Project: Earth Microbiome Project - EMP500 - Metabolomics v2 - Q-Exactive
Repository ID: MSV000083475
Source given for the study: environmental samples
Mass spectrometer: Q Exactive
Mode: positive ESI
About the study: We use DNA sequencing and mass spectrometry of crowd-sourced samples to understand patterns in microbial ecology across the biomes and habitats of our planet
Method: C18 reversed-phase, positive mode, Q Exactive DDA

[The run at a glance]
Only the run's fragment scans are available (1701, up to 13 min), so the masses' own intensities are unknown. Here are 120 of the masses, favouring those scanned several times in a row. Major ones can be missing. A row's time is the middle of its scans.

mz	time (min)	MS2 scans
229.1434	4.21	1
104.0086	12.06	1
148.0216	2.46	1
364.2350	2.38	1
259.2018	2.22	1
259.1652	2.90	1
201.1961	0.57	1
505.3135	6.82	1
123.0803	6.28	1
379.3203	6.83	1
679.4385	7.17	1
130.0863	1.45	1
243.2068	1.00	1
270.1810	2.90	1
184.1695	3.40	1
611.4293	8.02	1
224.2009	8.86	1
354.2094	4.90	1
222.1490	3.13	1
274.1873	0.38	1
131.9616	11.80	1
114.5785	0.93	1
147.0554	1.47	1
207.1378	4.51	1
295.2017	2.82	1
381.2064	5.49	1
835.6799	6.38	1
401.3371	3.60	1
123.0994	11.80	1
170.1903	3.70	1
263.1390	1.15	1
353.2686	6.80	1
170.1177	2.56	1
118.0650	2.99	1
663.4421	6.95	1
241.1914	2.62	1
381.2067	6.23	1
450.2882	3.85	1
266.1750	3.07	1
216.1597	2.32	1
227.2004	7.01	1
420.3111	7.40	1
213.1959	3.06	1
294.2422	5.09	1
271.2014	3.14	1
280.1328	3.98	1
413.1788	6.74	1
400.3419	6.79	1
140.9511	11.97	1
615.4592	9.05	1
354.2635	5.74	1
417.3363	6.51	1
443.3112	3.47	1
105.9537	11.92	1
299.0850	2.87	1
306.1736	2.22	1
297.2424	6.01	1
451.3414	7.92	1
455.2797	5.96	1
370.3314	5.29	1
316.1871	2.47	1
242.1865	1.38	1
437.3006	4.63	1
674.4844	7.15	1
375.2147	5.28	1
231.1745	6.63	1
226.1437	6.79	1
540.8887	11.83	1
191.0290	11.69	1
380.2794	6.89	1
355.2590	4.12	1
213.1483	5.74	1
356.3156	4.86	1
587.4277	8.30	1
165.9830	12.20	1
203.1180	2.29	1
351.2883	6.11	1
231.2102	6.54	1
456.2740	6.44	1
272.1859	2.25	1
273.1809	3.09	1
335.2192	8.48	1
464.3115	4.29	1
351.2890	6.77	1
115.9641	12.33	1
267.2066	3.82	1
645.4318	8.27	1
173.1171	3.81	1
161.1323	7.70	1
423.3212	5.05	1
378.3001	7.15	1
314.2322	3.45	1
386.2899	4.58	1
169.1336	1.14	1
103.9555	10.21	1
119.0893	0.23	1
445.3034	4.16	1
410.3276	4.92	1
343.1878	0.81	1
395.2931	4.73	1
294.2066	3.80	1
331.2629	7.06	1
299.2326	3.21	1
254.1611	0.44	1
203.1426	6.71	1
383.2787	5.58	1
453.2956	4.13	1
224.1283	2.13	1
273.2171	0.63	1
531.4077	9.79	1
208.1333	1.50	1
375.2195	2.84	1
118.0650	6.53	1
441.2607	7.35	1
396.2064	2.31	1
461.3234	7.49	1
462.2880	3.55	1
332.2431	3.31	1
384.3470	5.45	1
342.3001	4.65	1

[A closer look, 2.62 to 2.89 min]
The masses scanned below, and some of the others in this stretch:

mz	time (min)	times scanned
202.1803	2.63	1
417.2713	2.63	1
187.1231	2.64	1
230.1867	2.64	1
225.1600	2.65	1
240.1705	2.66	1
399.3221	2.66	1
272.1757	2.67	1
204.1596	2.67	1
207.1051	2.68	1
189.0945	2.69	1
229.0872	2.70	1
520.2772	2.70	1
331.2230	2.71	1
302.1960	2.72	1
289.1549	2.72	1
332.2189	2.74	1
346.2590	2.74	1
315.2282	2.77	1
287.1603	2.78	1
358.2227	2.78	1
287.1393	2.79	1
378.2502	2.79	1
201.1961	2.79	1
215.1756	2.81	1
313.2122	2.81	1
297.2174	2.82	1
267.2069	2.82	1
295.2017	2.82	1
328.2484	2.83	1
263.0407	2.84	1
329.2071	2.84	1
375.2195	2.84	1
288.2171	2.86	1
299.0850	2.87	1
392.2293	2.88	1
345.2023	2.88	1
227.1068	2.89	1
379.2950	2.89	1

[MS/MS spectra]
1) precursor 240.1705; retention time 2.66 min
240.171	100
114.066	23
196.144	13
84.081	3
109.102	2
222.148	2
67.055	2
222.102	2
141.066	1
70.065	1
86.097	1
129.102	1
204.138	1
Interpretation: Composition C12H22N3O2+; not identified further. Estimated probability 0.94.
Fragment ions:
  67.055 C5H7+
  70.065 C4H8N+
  84.081 C5H10N+
  86.097 C5H12N+
  109.102 C8H13+
  114.066 C4H8N3O+
  129.102 C6H13N2O+
  141.066 C6H9N2O2+ (loss of C6H13N)
  196.144 C10H18N3O+ (loss of C2H4O)
  240.171 C12H22N3O2+ (precursor)

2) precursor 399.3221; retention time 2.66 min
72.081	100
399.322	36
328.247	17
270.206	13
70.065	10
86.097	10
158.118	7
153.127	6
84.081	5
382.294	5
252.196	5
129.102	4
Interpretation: Level 4: C22H42N2O4 | [M+H]+.
Fragment ions:
  70.065 C4H8N+
  72.081 C4H10N+
  84.081 C5H10N+
  86.097 C5H12N+
  129.102 C6H13N2O+
  153.127 C10H17O+
  158.118 C8H16NO2+
  252.196 C15H26NO2+
  270.206 C15H28NO3+
  328.247 C18H34NO4+ (loss of C4H9N)
  382.294 C22H40NO4+ (loss of NH3)
  399.322 C22H43N2O4+ (precursor)

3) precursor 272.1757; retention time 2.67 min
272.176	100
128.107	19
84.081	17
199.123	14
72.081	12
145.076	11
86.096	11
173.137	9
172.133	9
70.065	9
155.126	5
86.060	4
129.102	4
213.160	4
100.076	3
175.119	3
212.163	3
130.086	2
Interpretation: Best ion formula, uncertain: C16H22N3O+. Possibly formed in the source. Estimated probability 0.55.
Fragment ions:
  70.065 C4H8N+
  72.081 C4H10N+
  84.081 C5H10N+
  86.060 C4H8NO+
  86.096 C5H12N+
  100.076 C5H10NO+
  128.107 C7H14NO+
  129.102 C6H13N2O+
  145.076 C9H9N2+
  199.123 C13H15N2+ (loss of C3H7NO)
  272.176 C16H22N3O+ (precursor)

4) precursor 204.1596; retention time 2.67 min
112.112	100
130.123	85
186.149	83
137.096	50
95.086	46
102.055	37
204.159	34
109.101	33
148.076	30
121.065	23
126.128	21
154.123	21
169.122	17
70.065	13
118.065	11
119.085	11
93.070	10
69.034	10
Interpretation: Composition C10H22NO3+; not identified further. Estimated probability 1.00.
Fragment ions:
  69.034 C4H5O+
  70.065 C4H8N+
  93.070 C7H9+
  95.086 C7H11+
  102.055 C4H8NO2+
  109.101 C8H13+
  112.112 C7H14N+ (loss of C3H8O3)
  119.085 C9H11+
  126.128 C8H16N+ (loss of C2H6O3)
  130.123 C7H16NO+ (loss of C3H6O2)
  137.096 C9H13O+
  154.123 C9H16NO+
  169.122 C10H17O2+ (loss of H2O + NH3)
  186.149 C10H20NO2+ (loss of H2O)
  204.159 C10H22NO3+ (precursor)

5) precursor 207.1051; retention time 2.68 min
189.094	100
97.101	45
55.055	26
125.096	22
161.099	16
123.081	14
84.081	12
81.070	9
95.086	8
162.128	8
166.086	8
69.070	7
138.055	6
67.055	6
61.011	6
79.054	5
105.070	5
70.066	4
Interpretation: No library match. Formula: undetermined. Losses from the precursor: H2O to 189.094, CH2O2 to 161.099. Fragments with one fitting formula: 97.101 C7H13+, 69.070 C5H9+.

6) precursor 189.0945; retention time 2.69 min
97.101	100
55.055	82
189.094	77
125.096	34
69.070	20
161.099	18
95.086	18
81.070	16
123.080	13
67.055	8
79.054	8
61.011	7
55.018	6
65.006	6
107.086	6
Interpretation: Composition C9H17O2S+; not identified further. Estimated probability 0.94.
Candidates for C9H18O3S [M+H-H2O]+, with the chance of each:
  C[S+]([O-])CCCCCCCC(=O)O (in silico) (22%)
  something else (78%)
Fragment ions:
  55.018 C3H3O+
  55.055 C4H7+
  61.011 C2H5S+
  65.006 CH5OS+
  67.055 C5H7+
  69.070 C5H9+
  79.054 C6H7+
  81.070 C6H9+
  95.086 C7H11+ (loss of C2H6O2S)
  97.101 C7H13+ (loss of C2H4O2S)
  107.086 C8H11+
  123.080 C8H11O+
  125.096 C8H13O+ (loss of CH4OS)
  161.099 C8H17OS+ (loss of CO)
  189.094 C9H17O2S+ (precursor)

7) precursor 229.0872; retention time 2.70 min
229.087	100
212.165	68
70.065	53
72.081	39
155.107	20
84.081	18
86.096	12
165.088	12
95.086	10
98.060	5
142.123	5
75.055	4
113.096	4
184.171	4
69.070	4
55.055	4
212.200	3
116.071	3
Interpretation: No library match. Formula: undetermined. Fragments with one fitting formula: 155.107 C9H15O2+, 113.096 C7H13O+, 86.096 C5H12N+, 75.055 C2H7N2O+, 72.081 C4H10N+, 70.065 C4H8N+.

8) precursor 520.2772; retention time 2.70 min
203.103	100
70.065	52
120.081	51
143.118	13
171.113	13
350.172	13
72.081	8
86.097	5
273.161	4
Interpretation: C25H38N5O7+; most likely C25H37N5O7 as [M+H]+. No structure assigned. Estimated probability 1.00.
Candidates for C25H37N5O7 [M+H]+, with the chance of each:
  CC(N)C(=O)NC(C(=O)NC(Cc1ccccc1)C(=O)N1CCCC1C(=O)NC(CO)C(=O)O)C(C)C (in silico) (14%)
  something else (86%)
Fragment ions:
  70.065 C4H8N+
  72.081 C4H10N+
  86.097 C5H12N+
  120.081 C8H10N+
  143.118 C7H15N2O+
  171.113 C8H15N2O2+
  203.103 C8H15N2O4+
  350.172 C17H24N3O5+

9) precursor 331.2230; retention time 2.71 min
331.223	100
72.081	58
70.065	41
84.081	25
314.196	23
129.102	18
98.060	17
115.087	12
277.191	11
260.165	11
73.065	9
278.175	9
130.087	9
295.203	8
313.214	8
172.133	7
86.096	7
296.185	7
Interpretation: Best ion formula, uncertain: C16H31N2O5+. Estimated probability 0.51.
Fragment ions:
  70.065 C4H8N+
  72.081 C4H10N+
  73.065 C4H9O+
  84.081 C5H10N+
  86.096 C5H12N+
  98.060 C5H8NO+
  115.087 C5H11N2O+
  129.102 C6H13N2O+
  130.087 C6H12NO2+
  172.133 C9H18NO2+
  260.165 C16H22NO2+
  277.191 C16H25N2O2+ (loss of 3 H2O)
  278.175 C16H24NO3+ (loss of 2 H2O + NH3)
  296.185 C16H26NO4+ (loss of H2O + NH3)
  314.196 C16H28NO5+ (loss of NH3)
  331.223 C16H31N2O5+ (precursor)

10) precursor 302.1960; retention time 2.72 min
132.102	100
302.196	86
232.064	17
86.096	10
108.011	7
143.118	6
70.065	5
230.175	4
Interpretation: C15H28NO5+; most likely C15H27NO5 as [M+H]+. No structure assigned. Estimated probability 0.96. Likely class: Carboxylic acids and derivatives.
Candidates for C15H27NO5 [M+H]+, with the chance of each:
  9-[[(1S)-1-carboxy-3-methylbutyl]amino]-9-oxononanoic acid, CC(C)CC(NC(=O)CCCCCCCC(=O)O)C(=O)O (in silico) (8%)
  CCC(C)C(NC(=O)CCCCCCCC(=O)O)C(=O)O (in silico) (4%)
  something else (88%)
Fragment ions:
  70.065 C4H8N+
  86.096 C5H12N+
  132.102 C6H14NO2+
  230.175 C12H24NO3+ (loss of C3H4O2)
  302.196 C15H28NO5+ (precursor)

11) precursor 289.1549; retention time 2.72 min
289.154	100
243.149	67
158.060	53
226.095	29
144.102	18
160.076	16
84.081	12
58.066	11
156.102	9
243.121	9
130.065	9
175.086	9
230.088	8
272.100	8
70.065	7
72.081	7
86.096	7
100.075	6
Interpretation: C16H21N2O3+; most likely C16H20N2O3 as [M+H]+. No structure assigned. Estimated probability 0.78. Likely class: Carboxylic acids and derivatives.
Fragment ions:
  58.066 C3H8N+
  70.065 C4H8N+
  72.081 C4H10N+
  84.081 C5H10N+
  86.096 C5H12N+
  100.075 C5H10NO+
  130.065 C9H8N+
  144.102 C7H14NO2+
  156.102 C8H14NO2+
  158.060 C10H8NO+
  160.076 C10H10NO+
  175.086 C10H11N2O+
  243.149 C15H19N2O+ (loss of CH2O2)
  289.154 C16H21N2O3+ (precursor)

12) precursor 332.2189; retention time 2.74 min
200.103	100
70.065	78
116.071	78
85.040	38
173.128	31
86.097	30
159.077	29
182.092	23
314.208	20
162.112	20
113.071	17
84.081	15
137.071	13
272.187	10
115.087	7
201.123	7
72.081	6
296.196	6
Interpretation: C15H30N3O5+; most likely C15H29N3O5 as [M+H]+. No structure assigned. A better scan would help confirm this. Estimated probability 0.70.
Candidates for C15H29N3O5 [M+H]+, with the chance of each:
  Ile-Ser-Ile, CCC(C)C(N)C(=O)NC(CO)C(=O)NC(C(=O)O)C(C)CC (7%)
  Leu-Ser-Leu, CC(C)CC(N)C(=O)NC(CO)C(=O)NC(CC(C)C)C(=O)O (4%)
  Ile-Ser-Leu, CCC(C)C(N)C(=O)NC(CO)C(=O)NC(CC(C)C)C(=O)O (3%)
  Leu-Ser-Ile, CCC(C)C(NC(=O)C(CO)NC(=O)C(N)CC(C)C)C(=O)O (3%)
  something else (83%)
Fragment ions:
  70.065 C4H8N+
  72.081 C4H10N+
  84.081 C5H10N+
  85.040 C3H5N2O+
  86.097 C5H12N+
  113.071 C5H9N2O+
  115.087 C5H11N2O+
  116.071 C5H10NO2+
  137.071 C7H9N2O+
  159.077 C6H11N2O3+
  162.112 C7H16NO3+
  173.128 C8H17N2O2+
  182.092 C8H12N3O2+
  200.103 C8H14N3O3+
  201.123 C9H17N2O3+
  296.196 C15H26N3O3+ (loss of 2 H2O)
  314.208 C15H28N3O4+ (loss of H2O)

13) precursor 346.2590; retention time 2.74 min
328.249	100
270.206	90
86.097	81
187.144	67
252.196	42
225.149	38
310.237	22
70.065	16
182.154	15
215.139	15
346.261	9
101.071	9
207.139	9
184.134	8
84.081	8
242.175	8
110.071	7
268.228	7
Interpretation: C18H36NO5+; most likely C18H35NO5 as [M+H]+. No structure assigned. A better scan would help confirm this. Estimated probability 0.86.
Candidates for C18H35NO5 [M+H]+, with the chance of each:
  CC1CCCC(C)(O)CCCN(C)C(C)C(O)C(C)(O)COC1=O (5%)
  CC1CNC(C)C(O)C(C)(O)COC(=O)C(C)CCCC(C)(O)C1 (3%)
  CCC1OC(=O)C(C)CCCC(C)(O)CCCNC(C)C(O)C1O (3%)
  something else (89%)
Fragment ions:
  70.065 C4H8N+
  84.081 C5H10N+
  86.097 C5H12N+
  182.154 C11H20NO+
  184.134 C10H18NO2+
  242.175 C13H24NO3+
  252.196 C15H26NO2+
  268.228 C16H30NO2+ (loss of C2H6O3)
  270.206 C15H28NO3+ (loss of C3H8O2)
  310.237 C18H32NO3+ (loss of 2 H2O)
  328.249 C18H34NO4+ (loss of H2O)
  346.261 C18H36NO5+ (precursor)

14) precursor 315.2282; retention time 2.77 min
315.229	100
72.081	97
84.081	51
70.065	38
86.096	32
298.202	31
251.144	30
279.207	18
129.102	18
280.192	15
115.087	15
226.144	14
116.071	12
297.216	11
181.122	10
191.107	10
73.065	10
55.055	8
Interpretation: Best ion formula, uncertain: C16H31N2O4+. Estimated probability 0.80.
Fragment ions:
  55.055 C4H7+
  70.065 C4H8N+
  72.081 C4H10N+
  73.065 C4H9O+
  84.081 C5H10N+
  86.096 C5H12N+
  115.087 C5H11N2O+
  116.071 C5H10NO2+
  129.102 C6H13N2O+
  181.122 C11H17O2+
  226.144 C12H20NO3+ (loss of C4H11NO)
  279.207 C16H27N2O2+ (loss of 2 H2O)
  315.229 C16H31N2O4+ (precursor)

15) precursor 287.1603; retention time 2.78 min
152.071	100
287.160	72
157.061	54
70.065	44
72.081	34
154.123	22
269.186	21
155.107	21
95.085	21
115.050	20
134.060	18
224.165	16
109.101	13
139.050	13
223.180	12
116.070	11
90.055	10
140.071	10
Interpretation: Best ion formula, uncertain: C13H23N2O5+. A better scan would help confirm this. Estimated probability 0.65.
Fragment ions:
  70.065 C4H8N+
  72.081 C4H10N+
  90.055 C3H8NO2+
  95.085 C7H11+
  109.101 C8H13+
  115.050 C4H7N2O2+
  116.070 C5H10NO2+
  134.060 C8H8NO+
  139.050 C6H7N2O2+
  140.071 C7H10NO2+
  152.071 C8H10NO2+
  154.123 C9H16NO+
  155.107 C9H15O2+
  157.061 C6H9N2O3+
  287.160 C13H23N2O5+ (precursor)

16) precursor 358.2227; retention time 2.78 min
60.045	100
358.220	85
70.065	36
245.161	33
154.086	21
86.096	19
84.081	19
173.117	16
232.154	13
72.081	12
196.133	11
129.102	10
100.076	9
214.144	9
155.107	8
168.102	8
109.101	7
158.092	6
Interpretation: Best ion formula, uncertain: C18H32NO6+. This ion alone may not settle the call. Estimated probability 0.61.
Fragment ions:
  60.045 C2H6NO+
  70.065 C4H8N+
  72.081 C4H10N+
  84.081 C5H10N+
  86.096 C5H12N+
  100.076 C5H10NO+
  109.101 C8H13+
  154.086 C8H12NO2+
  155.107 C9H15O2+
  168.102 C9H14NO2+
  173.117 C9H17O3+
  196.133 C11H18NO2+
  214.144 C11H20NO3+
  232.154 C11H22NO4+
  358.220 C18H32NO6+ (precursor)

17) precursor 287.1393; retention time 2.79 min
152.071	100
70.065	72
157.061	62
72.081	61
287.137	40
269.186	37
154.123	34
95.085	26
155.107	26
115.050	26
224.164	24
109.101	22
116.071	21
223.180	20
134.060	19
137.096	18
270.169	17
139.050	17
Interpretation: Best ion formula, uncertain: C16H19N2O3+. A better scan would help confirm this. Estimated probability 0.72.
Candidates for C16H18N2O3 [M+H]+, with the chance of each:
  O=C(O)C1CC2(C(=O)Nc3ccccc32)C2(CCCC2)N1 (in silico) (12%)
  something else (88%)
Fragment ions:
  70.065 C4H8N+
  72.081 C4H10N+
  95.085 C7H11+
  109.101 C8H13+
  115.050 C4H7N2O2+
  116.071 C5H10NO2+
  134.060 C8H8NO+
  137.096 C9H13O+
  139.050 C6H7N2O2+
  152.071 C8H10NO2+
  155.107 C9H15O2+
  157.061 C6H9N2O3+
  287.137 C16H19N2O3+ (precursor)

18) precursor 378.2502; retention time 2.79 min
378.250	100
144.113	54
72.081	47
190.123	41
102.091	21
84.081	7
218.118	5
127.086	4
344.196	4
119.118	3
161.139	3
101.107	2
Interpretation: C19H32N5O3+; most likely C19H31N5O3 as [M+H]+. No structure assigned. Estimated probability 0.97. Likely class: Carboxylic acids and derivatives.
Fragment ions:
  72.081 C4H10N+
  84.081 C5H10N+
  101.107 C5H13N2+
  102.091 C5H12NO+
  119.118 C5H15N2O+
  127.086 C6H11N2O+
  144.113 C6H14N3O+
  161.139 C6H17N4O+
  190.123 C12H16NO+
  218.118 C13H16NO2+
  378.250 C19H32N5O3+ (precursor)

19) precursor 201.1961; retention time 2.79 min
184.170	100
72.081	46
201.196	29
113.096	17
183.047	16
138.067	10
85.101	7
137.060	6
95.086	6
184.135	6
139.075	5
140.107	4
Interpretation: C11H25N2O+; most likely C11H24N2O as [M+H]+. No structure assigned. Estimated probability 0.95. Likely class: Carboximidic acids and derivatives.
Fragment ions:
  72.081 C4H10N+
  85.101 C6H13+
  95.086 C7H11+
  113.096 C7H13O+ (loss of C4H12N2)
  184.170 C11H22NO+ (loss of NH3)
  201.196 C11H25N2O+ (precursor)

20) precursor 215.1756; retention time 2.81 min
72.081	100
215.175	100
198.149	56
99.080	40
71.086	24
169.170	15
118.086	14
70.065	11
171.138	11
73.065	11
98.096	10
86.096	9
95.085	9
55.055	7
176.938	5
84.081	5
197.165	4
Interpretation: C11H23N2O2+; most likely C11H22N2O2 as [M+H]+. No structure assigned. Estimated probability 0.96.
Candidates for C11H22N2O2 [M+H]+, with the chance of each:
  CCCCCC(=O)C(=O)NCCCCN (in silico) (18%)
  something else (82%)
Fragment ions:
  55.055 C4H7+
  70.065 C4H8N+
  71.086 C5H11+
  72.081 C4H10N+
  73.065 C4H9O+
  84.081 C5H10N+
  86.096 C5H12N+
  95.085 C7H11+
  98.096 C6H12N+
  99.080 C6H11O+
  118.086 C5H12NO2+ (loss of C6H11N)
  169.170 C10H21N2+ (loss of CH2O2)
  171.138 C10H19O2+ (loss of CH4N2)
  197.165 C11H21N2O+ (loss of H2O)
  198.149 C11H20NO2+ (loss of NH3)
  215.175 C11H23N2O2+ (precursor)

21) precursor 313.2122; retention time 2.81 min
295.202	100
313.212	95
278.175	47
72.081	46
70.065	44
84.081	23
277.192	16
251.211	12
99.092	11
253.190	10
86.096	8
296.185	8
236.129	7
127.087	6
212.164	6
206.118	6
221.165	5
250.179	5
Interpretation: Composition C16H29N2O4+; not identified further. Estimated probability 0.98.
Fragment ions:
  70.065 C4H8N+
  72.081 C4H10N+
  84.081 C5H10N+
  86.096 C5H12N+
  99.092 C5H11N2+
  127.087 C6H11N2O+
  212.164 C12H22NO2+
  221.165 C13H21N2O+ (loss of C3H8O3)
  236.129 C13H18NO3+
  250.179 C15H24NO2+ (loss of CH5NO2)
  251.211 C15H27N2O+ (loss of CH2O3)
  253.190 C14H25N2O2+ (loss of C2H4O2)
  277.192 C16H25N2O2+ (loss of 2 H2O)
  278.175 C16H24NO3+ (loss of H2O + NH3)
  295.202 C16H27N2O3+ (loss of H2O)
  296.185 C16H26NO4+ (loss of NH3)
  313.212 C16H29N2O4+ (precursor)

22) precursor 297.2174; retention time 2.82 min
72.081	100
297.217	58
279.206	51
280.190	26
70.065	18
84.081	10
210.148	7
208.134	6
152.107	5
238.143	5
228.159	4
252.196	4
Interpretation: Composition C16H29N2O3+; not identified further. Estimated probability 0.99.
Candidates, with the chance of each:
  Moxisylyte, CC(=O)Oc1cc(C(C)C)c(OCCN(C)C)cc1C as [M+NH4]+ (5%)
  C=C(CCCCCC(=O)O)C(=C)CC(=O)NCCCCN as [M+H]+ (in silico) (5%)
  something else (90%)
Fragment ions:
  70.065 C4H8N+
  72.081 C4H10N+
  84.081 C5H10N+
  152.107 C9H14NO+
  208.134 C12H18NO2+ (loss of C4H11NO)
  210.148 C12H20NO2+ (loss of C4H9NO)
  228.159 C12H22NO3+ (loss of C4H7N)
  238.143 C13H20NO3+ (loss of C3H9N)
  252.196 C15H26NO2+ (loss of CH3NO)
  279.206 C16H27N2O2+ (loss of H2O)
  280.190 C16H26NO3+ (loss of NH3)
  297.217 C16H29N2O3+ (precursor)

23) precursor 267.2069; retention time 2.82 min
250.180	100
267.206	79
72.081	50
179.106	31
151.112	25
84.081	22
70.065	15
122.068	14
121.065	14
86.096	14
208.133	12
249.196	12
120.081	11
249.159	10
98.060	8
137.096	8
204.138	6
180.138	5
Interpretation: Best ion formula, uncertain: C15H27N2O2+. Estimated probability 0.83.
Fragment ions:
  70.065 C4H8N+
  72.081 C4H10N+
  84.081 C5H10N+
  86.096 C5H12N+
  98.060 C5H8NO+
  120.081 C8H10N+
  121.065 C8H9O+
  137.096 C9H13O+
  151.112 C10H15O+
  179.106 C11H15O2+ (loss of C4H12N2)
  180.138 C11H18NO+ (loss of C4H9NO)
  204.138 C13H18NO+
  208.133 C12H18NO2+ (loss of C3H9N)
  249.196 C15H25N2O+ (loss of H2O)
  250.180 C15H24NO2+ (loss of NH3)
  267.206 C15H27N2O2+ (precursor)

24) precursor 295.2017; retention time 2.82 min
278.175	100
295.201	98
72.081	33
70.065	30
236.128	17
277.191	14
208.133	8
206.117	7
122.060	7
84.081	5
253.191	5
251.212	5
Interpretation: Composition C16H27N2O3+; not identified further. Estimated probability 1.00.
Fragment ions:
  70.065 C4H8N+
  72.081 C4H10N+
  84.081 C5H10N+
  122.060 C7H8NO+
  206.117 C12H16NO2+ (loss of C4H11NO)
  208.133 C12H18NO2+ (loss of C4H9NO)
  236.128 C13H18NO3+ (loss of C3H9N)
  251.212 C15H27N2O+ (loss of CO2)
  253.191 C14H25N2O2+ (loss of C2H2O)
  277.191 C16H25N2O2+ (loss of H2O)
  278.175 C16H24NO3+ (loss of NH3)
  295.201 C16H27N2O3+ (precursor)

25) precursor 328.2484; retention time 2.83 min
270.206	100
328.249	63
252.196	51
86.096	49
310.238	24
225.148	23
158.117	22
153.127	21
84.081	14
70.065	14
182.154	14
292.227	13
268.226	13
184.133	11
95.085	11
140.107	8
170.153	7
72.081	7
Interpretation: Comes out with scan 13, and together they fit one molecule, C18H35NO5, as [M+H]+ there and [M+H-H2O]+ here. So this ion is probably C18H34NO4+.
Fragment ions:
  70.065 C4H8N+
  72.081 C4H10N+
  84.081 C5H10N+
  86.096 C5H12N+
  95.085 C7H11+
  140.107 C8H14NO+
  153.127 C10H17O+
  158.117 C8H16NO2+
  170.153 C10H20NO+
  182.154 C11H20NO+
  184.133 C10H18NO2+
  225.148 C13H21O3+
  252.196 C15H26NO2+ (loss of C3H8O2)
  268.226 C16H30NO2+ (loss of C2H4O2)
  270.206 C15H28NO3+ (loss of C3H6O)
  292.227 C18H30NO2+ (loss of 2 H2O)
  310.238 C18H32NO3+ (loss of H2O)
  328.249 C18H34NO4+ (precursor)

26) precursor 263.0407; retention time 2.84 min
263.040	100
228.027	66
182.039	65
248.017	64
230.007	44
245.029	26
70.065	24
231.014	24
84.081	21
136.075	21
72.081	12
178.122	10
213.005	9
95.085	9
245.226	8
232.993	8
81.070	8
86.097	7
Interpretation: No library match. Formula: undetermined. Losses from the precursor: H2O to 245.029, CH4O to 231.014.

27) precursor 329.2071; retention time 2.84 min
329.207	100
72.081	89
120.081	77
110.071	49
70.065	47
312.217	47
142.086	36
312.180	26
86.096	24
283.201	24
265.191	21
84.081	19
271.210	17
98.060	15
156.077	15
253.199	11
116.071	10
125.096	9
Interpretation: C16H29N2O5+; most likely C16H28N2O5 as [M+H]+. No structure assigned. Estimated probability 0.79.
Fragment ions:
  70.065 C4H8N+
  72.081 C4H10N+
  84.081 C5H10N+
  86.096 C5H12N+
  98.060 C5H8NO+
  116.071 C5H10NO2+
  120.081 C8H10N+
  125.096 C8H13O+
  142.086 C7H12NO2+
  265.191 C15H25N2O2+ (loss of CH2O2 + H2O)
  283.201 C15H27N2O3+ (loss of CH2O2)
  312.180 C16H26NO5+ (loss of NH3)
  329.207 C16H29N2O5+ (precursor)

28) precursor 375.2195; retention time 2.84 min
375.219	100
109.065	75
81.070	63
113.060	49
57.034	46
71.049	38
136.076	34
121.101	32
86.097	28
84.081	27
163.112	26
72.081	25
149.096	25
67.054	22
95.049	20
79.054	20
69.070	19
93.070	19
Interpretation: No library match. Formula: undetermined. Fragments with one fitting formula: 163.112 C11H15O+, 149.096 C10H13O+, 136.076 C8H10NO+, 113.060 C6H9O2+, 109.065 C7H9O+, 95.049 C6H7O+, 93.070 C7H9+, 86.097 C5H12N+, 84.081 C5H10N+, 81.070 C6H9+, 79.054 C6H7+, 72.081 C4H10N+, 71.049 C4H7O+, 69.070 C5H9+, 67.054 C5H7+, 57.034 C3H5O+.

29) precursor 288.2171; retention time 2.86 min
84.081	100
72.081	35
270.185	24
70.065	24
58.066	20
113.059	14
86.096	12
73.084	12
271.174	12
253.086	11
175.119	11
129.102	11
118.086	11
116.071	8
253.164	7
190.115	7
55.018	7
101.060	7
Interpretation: Best ion formula, uncertain: C15H30NO4+. Estimated probability 0.80.
Fragment ions:
  55.018 C3H3O+
  58.066 C3H8N+
  70.065 C4H8N+
  72.081 C4H10N+
  84.081 C5H10N+
  86.096 C5H12N+
  101.060 C5H9O2+
  113.059 C6H9O2+
  116.071 C5H10NO2+
  118.086 C5H12NO2+

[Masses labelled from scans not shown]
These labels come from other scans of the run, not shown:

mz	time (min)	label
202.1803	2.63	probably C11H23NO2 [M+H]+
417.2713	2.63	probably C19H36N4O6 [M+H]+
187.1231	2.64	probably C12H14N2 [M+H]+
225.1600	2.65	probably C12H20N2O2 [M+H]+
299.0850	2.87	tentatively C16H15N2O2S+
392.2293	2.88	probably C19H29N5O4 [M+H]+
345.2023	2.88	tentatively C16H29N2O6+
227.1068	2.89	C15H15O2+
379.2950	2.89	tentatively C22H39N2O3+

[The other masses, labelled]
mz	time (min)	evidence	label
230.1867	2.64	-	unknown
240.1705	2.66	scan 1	C12H22N3O2+
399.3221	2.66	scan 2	probably C22H42N2O4 [M+H]+
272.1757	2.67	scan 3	tentatively C16H22N3O+
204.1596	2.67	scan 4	C10H22NO3+
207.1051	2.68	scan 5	unknown
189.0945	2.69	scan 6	C9H17O2S+
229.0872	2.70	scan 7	unknown
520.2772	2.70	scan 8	probably C25H37N5O7 [M+H]+
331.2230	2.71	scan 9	tentatively C16H31N2O5+
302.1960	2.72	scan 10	probably C15H27NO5 [M+H]+
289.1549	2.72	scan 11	probably C16H20N2O3 [M+H]+
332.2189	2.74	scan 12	probably C15H29N3O5 [M+H]+
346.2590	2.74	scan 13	probably C18H35NO5 [M+H]+
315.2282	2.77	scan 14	tentatively C16H31N2O4+
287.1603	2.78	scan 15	tentatively C13H23N2O5+
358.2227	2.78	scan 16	tentatively C18H32NO6+
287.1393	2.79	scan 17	tentatively C16H19N2O3+
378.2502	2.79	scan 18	probably C19H31N5O3 [M+H]+
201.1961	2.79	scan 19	probably C11H24N2O [M+H]+
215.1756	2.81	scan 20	probably C11H22N2O2 [M+H]+
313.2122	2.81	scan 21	C16H29N2O4+
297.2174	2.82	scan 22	C16H29N2O3+
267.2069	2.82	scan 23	tentatively C15H27N2O2+
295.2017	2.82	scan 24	C16H27N2O3+
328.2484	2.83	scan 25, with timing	probably [M+H-H2O]+ of the molecule that gives 346.2590 (C18H35NO5)
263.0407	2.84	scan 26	unknown
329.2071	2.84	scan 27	probably C16H28N2O5 [M+H]+
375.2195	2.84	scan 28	unknown
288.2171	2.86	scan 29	tentatively C15H30NO4+

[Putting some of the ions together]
- At 2.74 min, 2 masses probably come from one molecule, C18H35NO5: 346.2590 [M+H]+ and 328.2484 [M+H-H2O]+.